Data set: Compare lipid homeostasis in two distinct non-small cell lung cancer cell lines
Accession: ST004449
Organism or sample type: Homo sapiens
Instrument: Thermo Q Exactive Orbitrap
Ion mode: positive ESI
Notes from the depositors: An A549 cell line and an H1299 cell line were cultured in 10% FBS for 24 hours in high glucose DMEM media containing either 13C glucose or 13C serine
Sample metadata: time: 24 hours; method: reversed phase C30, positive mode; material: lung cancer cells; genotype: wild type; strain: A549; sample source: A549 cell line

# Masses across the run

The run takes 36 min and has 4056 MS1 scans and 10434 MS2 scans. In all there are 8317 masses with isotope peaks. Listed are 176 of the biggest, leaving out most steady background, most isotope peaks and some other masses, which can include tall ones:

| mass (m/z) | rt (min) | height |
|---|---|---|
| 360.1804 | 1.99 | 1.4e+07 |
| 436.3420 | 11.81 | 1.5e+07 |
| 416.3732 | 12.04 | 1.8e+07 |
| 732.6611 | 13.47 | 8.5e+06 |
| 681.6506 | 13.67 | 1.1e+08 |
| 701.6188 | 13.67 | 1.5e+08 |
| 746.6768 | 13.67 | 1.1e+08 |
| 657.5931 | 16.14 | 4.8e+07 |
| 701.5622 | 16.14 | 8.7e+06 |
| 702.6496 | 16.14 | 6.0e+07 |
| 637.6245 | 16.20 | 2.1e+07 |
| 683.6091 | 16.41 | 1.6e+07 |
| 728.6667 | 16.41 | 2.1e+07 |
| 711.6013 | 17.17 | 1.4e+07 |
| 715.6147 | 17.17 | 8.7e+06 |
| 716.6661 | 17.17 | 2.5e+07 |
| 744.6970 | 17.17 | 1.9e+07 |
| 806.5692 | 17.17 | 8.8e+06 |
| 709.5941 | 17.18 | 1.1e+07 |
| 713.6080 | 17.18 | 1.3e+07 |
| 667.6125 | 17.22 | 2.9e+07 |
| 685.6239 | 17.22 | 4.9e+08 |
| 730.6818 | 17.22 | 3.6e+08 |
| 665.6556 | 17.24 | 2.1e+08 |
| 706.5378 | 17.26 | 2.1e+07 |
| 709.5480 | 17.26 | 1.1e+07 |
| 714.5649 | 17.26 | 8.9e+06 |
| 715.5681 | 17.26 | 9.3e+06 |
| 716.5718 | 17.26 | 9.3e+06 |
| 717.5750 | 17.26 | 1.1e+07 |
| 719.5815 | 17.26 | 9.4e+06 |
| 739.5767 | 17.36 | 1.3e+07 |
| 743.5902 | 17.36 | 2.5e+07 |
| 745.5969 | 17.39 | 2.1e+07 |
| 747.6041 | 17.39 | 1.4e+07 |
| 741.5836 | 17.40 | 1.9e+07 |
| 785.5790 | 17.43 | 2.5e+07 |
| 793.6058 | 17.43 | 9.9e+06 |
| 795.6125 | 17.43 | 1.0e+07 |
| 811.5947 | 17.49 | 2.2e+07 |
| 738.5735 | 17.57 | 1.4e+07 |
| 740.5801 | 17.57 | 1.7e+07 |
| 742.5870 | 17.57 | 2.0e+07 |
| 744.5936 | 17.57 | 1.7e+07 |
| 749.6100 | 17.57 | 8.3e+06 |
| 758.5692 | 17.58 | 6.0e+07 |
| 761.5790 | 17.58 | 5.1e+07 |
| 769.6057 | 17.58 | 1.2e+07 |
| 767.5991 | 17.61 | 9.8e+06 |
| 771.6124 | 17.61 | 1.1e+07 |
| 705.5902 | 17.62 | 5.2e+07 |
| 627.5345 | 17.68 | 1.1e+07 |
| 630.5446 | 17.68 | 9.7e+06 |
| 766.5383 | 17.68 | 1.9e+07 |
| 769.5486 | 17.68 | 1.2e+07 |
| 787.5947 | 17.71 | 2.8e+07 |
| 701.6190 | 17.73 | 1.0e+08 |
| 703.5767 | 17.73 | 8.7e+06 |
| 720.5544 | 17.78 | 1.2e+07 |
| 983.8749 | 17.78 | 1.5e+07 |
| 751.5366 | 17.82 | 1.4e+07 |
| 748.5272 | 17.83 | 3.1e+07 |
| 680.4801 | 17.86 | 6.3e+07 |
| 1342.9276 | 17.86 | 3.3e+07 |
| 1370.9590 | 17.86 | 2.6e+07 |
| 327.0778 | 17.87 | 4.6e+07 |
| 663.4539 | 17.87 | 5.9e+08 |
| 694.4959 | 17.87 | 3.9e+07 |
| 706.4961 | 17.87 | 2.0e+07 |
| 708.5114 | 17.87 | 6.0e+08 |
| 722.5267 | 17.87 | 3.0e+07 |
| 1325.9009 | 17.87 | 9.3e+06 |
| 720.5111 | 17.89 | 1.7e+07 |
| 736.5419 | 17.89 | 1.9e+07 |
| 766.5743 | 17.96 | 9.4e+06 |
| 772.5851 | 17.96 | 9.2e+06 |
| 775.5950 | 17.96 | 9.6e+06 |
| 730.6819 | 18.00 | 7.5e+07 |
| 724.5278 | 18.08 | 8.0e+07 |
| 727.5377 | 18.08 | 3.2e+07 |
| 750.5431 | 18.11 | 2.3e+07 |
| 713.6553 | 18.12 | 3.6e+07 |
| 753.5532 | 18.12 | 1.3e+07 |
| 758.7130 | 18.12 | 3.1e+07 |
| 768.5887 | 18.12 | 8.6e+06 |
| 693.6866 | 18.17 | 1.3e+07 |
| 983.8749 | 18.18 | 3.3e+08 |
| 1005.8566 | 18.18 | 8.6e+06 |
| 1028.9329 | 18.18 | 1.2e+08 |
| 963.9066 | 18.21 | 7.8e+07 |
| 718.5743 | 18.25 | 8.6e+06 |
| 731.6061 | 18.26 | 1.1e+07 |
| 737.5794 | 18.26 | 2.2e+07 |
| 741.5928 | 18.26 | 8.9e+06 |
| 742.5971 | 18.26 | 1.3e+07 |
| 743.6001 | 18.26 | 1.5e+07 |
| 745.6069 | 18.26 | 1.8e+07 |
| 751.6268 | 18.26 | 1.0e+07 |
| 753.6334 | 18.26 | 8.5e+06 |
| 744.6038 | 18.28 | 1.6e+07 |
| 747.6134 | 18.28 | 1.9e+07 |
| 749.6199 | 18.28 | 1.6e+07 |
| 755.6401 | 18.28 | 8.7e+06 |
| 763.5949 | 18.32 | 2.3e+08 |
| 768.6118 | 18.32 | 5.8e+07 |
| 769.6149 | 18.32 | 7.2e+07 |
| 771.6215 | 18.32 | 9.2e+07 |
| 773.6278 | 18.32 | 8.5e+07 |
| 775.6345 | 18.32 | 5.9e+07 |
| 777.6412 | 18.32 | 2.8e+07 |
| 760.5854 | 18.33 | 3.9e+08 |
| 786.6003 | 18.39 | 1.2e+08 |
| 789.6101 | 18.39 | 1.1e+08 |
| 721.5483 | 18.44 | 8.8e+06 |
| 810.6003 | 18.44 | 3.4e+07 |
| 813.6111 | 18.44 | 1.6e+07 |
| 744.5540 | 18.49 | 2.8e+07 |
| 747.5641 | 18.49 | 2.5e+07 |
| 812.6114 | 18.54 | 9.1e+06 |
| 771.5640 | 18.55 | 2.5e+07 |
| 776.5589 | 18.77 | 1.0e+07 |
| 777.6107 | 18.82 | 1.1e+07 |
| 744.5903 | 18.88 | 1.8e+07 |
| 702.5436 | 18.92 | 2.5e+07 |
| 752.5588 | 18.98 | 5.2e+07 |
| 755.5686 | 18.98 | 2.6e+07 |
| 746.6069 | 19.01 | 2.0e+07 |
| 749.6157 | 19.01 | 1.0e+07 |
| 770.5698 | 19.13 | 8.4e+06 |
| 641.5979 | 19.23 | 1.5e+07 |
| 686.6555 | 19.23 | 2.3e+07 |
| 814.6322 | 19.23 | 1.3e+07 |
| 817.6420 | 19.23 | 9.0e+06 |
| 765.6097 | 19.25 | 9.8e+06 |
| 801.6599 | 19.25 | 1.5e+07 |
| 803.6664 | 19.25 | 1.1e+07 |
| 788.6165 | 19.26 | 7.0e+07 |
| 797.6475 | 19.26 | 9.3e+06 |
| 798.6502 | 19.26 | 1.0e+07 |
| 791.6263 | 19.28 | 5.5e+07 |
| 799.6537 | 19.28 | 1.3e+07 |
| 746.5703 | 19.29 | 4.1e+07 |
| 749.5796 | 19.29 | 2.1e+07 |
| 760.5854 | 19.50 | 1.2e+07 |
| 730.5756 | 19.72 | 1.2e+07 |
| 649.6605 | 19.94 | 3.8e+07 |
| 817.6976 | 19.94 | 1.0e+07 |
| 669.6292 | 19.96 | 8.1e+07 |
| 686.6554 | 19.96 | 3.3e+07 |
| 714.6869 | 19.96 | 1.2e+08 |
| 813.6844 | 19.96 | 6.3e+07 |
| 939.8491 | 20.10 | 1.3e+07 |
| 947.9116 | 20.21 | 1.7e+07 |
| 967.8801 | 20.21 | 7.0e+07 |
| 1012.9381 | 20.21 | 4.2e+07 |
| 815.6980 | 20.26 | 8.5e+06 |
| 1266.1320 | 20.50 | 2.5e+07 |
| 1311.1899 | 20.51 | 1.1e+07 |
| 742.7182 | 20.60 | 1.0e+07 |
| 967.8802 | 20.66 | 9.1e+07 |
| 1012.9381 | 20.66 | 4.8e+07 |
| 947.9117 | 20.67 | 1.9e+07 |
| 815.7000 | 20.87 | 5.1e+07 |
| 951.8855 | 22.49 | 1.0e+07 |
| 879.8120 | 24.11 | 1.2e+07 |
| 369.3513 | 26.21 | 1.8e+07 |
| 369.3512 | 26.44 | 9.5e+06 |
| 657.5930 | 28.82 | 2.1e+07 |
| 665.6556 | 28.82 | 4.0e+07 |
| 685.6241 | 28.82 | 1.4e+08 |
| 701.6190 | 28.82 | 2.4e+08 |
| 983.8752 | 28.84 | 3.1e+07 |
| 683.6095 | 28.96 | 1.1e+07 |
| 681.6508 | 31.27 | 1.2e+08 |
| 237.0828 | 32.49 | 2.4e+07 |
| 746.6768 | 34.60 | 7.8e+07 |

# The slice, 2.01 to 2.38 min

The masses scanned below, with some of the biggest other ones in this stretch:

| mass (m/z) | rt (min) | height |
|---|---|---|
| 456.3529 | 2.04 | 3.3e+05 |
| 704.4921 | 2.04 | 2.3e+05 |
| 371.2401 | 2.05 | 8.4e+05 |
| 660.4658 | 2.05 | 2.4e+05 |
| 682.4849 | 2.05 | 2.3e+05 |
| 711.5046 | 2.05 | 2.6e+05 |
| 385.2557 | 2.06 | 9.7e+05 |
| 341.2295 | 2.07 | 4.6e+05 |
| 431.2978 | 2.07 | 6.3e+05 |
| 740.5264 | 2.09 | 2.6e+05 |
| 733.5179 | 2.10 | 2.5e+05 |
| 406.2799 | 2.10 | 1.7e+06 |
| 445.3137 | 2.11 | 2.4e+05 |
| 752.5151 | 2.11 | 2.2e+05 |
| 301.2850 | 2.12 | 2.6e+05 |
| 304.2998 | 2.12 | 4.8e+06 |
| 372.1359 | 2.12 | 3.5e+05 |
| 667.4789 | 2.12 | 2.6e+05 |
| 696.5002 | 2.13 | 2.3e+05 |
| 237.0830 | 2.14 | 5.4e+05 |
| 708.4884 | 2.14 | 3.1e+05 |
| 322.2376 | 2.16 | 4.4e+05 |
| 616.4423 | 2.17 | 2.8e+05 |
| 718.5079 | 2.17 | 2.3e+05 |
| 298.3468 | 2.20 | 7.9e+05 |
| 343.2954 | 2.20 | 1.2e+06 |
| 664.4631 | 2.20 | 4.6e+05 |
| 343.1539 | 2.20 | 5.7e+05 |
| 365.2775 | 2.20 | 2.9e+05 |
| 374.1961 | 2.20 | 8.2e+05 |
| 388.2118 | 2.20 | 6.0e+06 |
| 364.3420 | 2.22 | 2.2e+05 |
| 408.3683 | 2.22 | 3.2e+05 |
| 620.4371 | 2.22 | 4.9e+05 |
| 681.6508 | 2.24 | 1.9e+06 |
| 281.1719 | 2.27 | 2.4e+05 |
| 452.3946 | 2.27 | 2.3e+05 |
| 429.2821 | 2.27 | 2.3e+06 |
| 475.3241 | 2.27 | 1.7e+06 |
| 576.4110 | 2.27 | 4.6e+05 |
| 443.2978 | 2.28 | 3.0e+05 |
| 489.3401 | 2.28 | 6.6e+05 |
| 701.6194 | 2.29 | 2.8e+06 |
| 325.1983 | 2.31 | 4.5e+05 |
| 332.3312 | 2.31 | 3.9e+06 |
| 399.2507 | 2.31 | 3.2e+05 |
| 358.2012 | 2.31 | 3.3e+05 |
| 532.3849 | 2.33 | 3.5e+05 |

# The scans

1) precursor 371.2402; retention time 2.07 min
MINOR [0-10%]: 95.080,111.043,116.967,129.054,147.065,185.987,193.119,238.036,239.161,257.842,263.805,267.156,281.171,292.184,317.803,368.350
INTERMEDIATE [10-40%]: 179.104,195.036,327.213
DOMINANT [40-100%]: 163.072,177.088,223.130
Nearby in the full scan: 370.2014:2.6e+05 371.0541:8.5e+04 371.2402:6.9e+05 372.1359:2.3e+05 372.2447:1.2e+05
Not annotated.

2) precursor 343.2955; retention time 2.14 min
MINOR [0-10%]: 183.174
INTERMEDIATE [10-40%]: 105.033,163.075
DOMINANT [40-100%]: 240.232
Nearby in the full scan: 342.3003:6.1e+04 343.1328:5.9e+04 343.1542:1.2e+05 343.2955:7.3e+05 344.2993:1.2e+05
The ion is C19H39N2O3+. (p = 1.00). Likely class: Carboxylic acids and derivatives.
Assigned peaks:
105.033: C7H5O+
163.075: C10H11O2+
240.232: C15H30NO+

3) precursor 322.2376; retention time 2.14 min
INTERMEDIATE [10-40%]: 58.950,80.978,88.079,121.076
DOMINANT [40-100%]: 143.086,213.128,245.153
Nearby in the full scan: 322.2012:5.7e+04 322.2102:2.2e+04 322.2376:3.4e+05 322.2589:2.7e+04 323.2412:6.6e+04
Tentative composition C19H32NO3+. Some main peaks are unassigned, so the spectrum may be mixed.

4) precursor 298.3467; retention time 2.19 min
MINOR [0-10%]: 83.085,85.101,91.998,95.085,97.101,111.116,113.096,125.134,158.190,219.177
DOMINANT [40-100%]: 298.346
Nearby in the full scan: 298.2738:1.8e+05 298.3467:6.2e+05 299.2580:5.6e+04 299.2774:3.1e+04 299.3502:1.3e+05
The ion is C20H44N+. (p = 1.00). Likely class: Organonitrogen compounds.
Assigned peaks:
83.085: C6H11+
85.101: C6H13+
97.101: C7H13+
111.116: C8H15+
158.190: C10H24N+
298.346: C20H44N+ (precursor)

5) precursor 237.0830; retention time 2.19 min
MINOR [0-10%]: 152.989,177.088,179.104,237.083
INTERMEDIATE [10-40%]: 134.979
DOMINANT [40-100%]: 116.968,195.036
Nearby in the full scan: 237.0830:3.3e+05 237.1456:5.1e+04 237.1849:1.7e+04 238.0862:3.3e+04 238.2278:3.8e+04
Reads as inorganic or metal-containing ion. (p = 0.93)

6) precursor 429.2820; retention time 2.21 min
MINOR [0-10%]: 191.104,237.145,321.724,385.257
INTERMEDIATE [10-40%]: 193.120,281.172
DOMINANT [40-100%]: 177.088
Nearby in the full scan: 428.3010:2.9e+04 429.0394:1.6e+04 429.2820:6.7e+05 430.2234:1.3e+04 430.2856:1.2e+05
Candidate ion formulas, none certain: C21H42NaO7+, score 0.34.

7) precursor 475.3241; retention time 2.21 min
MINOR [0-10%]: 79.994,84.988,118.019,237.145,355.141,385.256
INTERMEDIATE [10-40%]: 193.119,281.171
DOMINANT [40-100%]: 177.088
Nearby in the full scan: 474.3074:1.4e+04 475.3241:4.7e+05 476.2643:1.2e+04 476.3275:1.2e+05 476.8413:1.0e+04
Unknown.

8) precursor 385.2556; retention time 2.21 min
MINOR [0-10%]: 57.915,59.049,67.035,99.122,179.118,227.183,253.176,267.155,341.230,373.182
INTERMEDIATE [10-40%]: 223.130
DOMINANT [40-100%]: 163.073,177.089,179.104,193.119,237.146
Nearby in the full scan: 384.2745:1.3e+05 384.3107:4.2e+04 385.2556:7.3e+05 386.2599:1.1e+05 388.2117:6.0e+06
Candidate ion formulas, none certain: C19H38NaO6+, score 0.27. Fragments with one fitting formula: 59.049 C3H7O+.

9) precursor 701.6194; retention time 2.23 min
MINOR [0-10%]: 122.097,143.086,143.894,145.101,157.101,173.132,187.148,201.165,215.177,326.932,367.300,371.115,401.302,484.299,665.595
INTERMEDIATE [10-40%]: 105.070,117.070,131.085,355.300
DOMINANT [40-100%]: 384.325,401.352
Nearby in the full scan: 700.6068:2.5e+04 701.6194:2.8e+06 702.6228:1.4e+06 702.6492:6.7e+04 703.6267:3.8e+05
Tentatively CCCCCCC(O)CCCCCCCCCCC(=O)NCc1cccc(CNC(=O)CCCCCCCCCCC(O)CCCCCC)c1 or a related isomer (C44H80N2O4, [M+H]+). (p = 0.53). Likely class: Fatty Acyls.
Assigned peaks:
105.070: C8H9+
117.070: C9H9+
131.085: C10H11+
145.101: C11H13+
355.300: C25H39O+
367.300: C26H39O+
384.325: C26H42NO+
401.352: C26H45N2O+
665.595: C44H77N2O2+

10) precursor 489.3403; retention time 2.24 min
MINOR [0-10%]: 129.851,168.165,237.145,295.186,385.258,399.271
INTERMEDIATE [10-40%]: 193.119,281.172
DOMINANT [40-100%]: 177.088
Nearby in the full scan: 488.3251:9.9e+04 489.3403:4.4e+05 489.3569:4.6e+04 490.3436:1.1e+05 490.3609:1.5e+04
Unassigned.

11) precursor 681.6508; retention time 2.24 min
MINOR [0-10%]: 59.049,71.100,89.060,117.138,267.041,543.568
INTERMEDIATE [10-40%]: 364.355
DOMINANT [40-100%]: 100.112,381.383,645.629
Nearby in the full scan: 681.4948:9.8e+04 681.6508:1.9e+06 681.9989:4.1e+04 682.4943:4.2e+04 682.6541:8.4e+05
Ion C42H85N2O4+, likely [M+H]+ of C42H84N2O4; structure open. (p = 0.99). Likely class: Fatty Acyls.
Assigned peaks:
100.112: C6H14N+
117.138: C6H17N2+
364.355: C24H46NO+
381.383: C24H49N2O+
645.629: C42H81N2O2+

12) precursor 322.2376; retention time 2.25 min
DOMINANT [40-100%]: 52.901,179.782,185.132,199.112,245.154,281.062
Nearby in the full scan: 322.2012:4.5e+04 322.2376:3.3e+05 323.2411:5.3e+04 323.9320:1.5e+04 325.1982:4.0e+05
Tentative composition C19H32NO3+. Some main peaks are unassigned, so the spectrum may be mixed.

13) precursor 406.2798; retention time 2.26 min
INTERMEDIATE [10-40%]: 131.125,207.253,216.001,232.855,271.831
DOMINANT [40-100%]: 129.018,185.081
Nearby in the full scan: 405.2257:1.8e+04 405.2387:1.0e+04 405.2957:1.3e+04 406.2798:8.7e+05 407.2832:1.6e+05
Ion C20H40NO7+, likely [M+NH4]+ of C20H36O7; structure open. (p = 0.93). Likely class: Carboxylic acids and derivatives. A better scan would help confirm this.
Possible structures for C20H36O7 [M+NH4]+ (probability):
CCCCCCOC(=O)C(O)(CC(=O)OCCCC)CC(=O)OCCCC, p=0.25
CCCCCCOC(=O)CC(O)(CC(=O)OCCCC)C(=O)OCCCC (in silico), p=0.13
tributyl 2-ethoxypropane-1,2,3-tricarboxylate, CCCCOC(=O)CC(CC(=O)OCCCC)(OCC)C(=O)OCCCC, p=0.03
not listed, p=0.59
Assigned peaks:
129.018: C5H5O4+
185.081: C9H13O4+

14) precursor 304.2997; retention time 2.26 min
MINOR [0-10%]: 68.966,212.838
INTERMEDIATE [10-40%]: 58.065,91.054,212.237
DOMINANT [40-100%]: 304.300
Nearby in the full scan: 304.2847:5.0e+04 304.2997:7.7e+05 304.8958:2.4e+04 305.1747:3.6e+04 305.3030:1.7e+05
Benzododecinium, CCCCCCCCCCCC[N+](C)(C)Cc1ccccc1 or a close isomer (C21H38N, [M]+). (p = 0.97). Likely class: Benzene and substituted derivatives.
Assigned peaks:
58.065: C3H8N+
91.054: C7H7+
212.237: C14H30N+
304.300: C21H38N+ (precursor)

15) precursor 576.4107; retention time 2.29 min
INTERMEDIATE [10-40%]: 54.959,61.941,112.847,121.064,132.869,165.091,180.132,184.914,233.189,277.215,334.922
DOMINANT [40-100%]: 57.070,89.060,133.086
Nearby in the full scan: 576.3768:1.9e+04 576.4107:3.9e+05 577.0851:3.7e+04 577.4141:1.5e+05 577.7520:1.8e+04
Tentatively Anapoe-X-114, CC(C)(C)CC(C)(C)c1ccc(OCCOCCOCCOCCOCCOCCOCCOCCO)cc1 (C30H54O9, [M+NH4]+). (p = 0.67). Likely class: Benzene and substituted derivatives.
Possible structures for C30H54O9 [M+NH4]+ (probability):
Anapoe-X-114, CC(C)(C)CC(C)(C)c1ccc(OCCOCCOCCOCCOCCOCCOCCOCCO)cc1, p=0.67
not listed, p=0.33
Assigned peaks:
57.070: C4H9+
89.060: C4H9O2+
121.064: C8H9O+
133.086: C6H13O3+
165.091: C10H13O2+
233.189: C16H25O+
277.215: C18H29O2+

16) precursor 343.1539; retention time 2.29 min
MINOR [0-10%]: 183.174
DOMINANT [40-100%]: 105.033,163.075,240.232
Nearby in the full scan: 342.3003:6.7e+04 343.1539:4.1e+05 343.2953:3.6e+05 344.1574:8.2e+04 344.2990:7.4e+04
Tentatively Di(propylene glycol) dibenzoate, CC(COCC(C)OC(=O)c1ccccc1)OC(=O)c1ccccc1 (C20H22O5, [M+H]+). (p = 0.58). Likely class: Benzene and substituted derivatives.
Possible structures for C20H22O5 [M+H]+ (probability):
Di(propylene glycol) dibenzoate, CC(COCC(C)OC(=O)c1ccccc1)OC(=O)c1ccccc1, p=0.58
2-(2-benzoyloxypropoxy)propyl benzoate, CC(COC(=O)c1ccccc1)OCC(C)OC(=O)c1ccccc1, p=0.11
3-(3-benzoyloxypropoxy)propyl benzoate, O=C(OCCCOCCCOC(=O)c1ccccc1)c1ccccc1, p=0.10
2-(1-benzoyloxypropan-2-yloxy)propyl benzoate, CC(COC(=O)c1ccccc1)OC(C)COC(=O)c1ccccc1, p=0.09
not listed, p=0.12
Assigned peaks:
105.033: C7H5O+
163.075: C10H11O2+

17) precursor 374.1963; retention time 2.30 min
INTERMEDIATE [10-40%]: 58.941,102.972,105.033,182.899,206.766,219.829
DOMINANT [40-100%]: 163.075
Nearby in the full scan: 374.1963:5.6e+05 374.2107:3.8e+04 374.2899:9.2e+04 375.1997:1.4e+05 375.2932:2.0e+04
Tentative composition C21H28NO5+. (p = 0.71).
Assigned peaks:
105.033: C7H5O+
163.075: C10H11O2+

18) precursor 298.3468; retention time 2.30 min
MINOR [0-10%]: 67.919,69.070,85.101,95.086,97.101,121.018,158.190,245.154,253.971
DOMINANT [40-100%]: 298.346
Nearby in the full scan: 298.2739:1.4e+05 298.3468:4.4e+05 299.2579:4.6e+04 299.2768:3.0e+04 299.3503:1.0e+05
The ion is C20H44N+. (p = 0.98). Likely class: Organonitrogen compounds.
Assigned peaks:
69.070: C5H9+
85.101: C6H13+
97.101: C7H13+
158.190: C10H24N+
298.346: C20H44N+ (precursor)

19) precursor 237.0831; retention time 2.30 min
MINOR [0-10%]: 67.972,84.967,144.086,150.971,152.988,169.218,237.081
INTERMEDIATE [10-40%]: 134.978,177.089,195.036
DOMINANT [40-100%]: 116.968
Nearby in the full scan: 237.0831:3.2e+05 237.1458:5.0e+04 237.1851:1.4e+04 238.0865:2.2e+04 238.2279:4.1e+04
Reads as inorganic or metal-containing ion. (p = 0.93)

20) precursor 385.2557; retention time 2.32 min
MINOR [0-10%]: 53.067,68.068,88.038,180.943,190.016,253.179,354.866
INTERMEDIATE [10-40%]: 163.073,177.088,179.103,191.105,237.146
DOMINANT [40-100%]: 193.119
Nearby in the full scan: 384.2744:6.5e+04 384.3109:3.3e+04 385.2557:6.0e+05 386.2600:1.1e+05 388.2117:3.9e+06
Candidate ion formulas, none certain: C19H38NaO6+, score 0.28.

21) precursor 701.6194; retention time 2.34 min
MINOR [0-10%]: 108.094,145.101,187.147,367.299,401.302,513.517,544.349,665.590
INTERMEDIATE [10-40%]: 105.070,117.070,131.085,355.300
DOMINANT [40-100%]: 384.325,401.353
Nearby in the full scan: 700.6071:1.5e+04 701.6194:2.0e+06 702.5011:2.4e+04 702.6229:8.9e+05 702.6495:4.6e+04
Tentatively CCCCCCC(O)CCCCCCCCCCC(=O)NCc1cccc(CNC(=O)CCCCCCCCCCC(O)CCCCCC)c1 or a related isomer (C44H80N2O4, [M+H]+). (p = 0.53). Likely class: Fatty Acyls.
Assigned peaks:
105.070: C8H9+
117.070: C9H9+
131.085: C10H11+
145.101: C11H13+
187.147: C14H19+
355.300: C25H39O+
367.299: C26H39O+
384.325: C26H42NO+
401.353: C26H45N2O+

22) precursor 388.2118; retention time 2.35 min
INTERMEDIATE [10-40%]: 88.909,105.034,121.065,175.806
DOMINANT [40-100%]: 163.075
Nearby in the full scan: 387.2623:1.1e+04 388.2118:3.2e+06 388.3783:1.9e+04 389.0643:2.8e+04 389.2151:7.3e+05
Tentative composition C22H30NO5+. (p = 0.88).
Assigned peaks:
105.034: C7H5O+
121.065: C8H9O+
163.075: C10H11O2+

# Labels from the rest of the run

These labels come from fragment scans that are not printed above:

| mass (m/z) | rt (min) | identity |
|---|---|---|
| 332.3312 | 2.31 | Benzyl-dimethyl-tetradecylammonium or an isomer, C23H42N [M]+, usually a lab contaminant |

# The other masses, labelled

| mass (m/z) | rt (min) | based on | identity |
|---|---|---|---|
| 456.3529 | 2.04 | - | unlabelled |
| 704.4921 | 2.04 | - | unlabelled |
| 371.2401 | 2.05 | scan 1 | unlabelled |
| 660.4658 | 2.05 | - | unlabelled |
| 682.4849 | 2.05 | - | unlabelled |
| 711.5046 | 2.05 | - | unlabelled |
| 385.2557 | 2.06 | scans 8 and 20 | unlabelled |
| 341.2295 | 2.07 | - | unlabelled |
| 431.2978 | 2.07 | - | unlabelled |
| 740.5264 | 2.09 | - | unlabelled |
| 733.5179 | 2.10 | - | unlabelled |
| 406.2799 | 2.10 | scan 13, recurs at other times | probably C20H36O7 [M+NH4]+ (perhaps background, or a peak's tail) |
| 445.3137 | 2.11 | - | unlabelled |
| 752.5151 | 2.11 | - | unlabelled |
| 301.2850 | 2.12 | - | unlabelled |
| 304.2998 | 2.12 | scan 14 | Benzododecinium or an isomer, C21H38N [M]+, usually a lab contaminant |
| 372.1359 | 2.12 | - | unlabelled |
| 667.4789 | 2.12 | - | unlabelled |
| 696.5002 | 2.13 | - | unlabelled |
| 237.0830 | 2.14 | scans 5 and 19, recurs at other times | probably an inorganic or metal-containing ion (perhaps background, or a peak's tail) |
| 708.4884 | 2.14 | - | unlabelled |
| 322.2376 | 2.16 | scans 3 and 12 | tentatively C19H32NO3+ (the spectrum may be mixed) |
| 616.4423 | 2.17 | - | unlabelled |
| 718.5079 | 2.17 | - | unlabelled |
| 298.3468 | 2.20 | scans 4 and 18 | C20H44N+ |
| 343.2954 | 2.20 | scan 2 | C19H39N2O3+ |
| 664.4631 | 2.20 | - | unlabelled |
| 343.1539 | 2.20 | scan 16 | tentatively Di(propylene glycol) dibenzoate, C20H22O5 [M+H]+, usually a lab contaminant |
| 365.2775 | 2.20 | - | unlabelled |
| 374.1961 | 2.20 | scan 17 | tentatively C21H28NO5+ |
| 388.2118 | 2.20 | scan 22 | tentatively C22H30NO5+ |
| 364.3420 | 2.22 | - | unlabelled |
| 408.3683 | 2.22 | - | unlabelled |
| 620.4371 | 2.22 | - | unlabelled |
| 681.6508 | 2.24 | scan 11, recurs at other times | probably C42H84N2O4 [M+H]+ (perhaps background, or a peak's tail) |
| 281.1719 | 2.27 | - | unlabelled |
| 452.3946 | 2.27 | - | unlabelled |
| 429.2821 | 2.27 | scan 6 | unlabelled |
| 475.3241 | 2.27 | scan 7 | unlabelled |
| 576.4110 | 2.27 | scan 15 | tentatively Anapoe-X-114, C30H54O9 [M+NH4]+, usually a lab contaminant |
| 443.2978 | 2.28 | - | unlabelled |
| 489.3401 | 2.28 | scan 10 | unlabelled |
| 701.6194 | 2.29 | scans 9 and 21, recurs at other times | tentatively CCCCCCC(O)CCCCCCCCCCC(=O)NCc1cccc(CNC(=O)CCCCCCCCCCC(O)CCCCCC)c1 or an isomer, C44H80N2O4 [M+H]+, usually a lab contaminant (perhaps background, or a peak's tail) |
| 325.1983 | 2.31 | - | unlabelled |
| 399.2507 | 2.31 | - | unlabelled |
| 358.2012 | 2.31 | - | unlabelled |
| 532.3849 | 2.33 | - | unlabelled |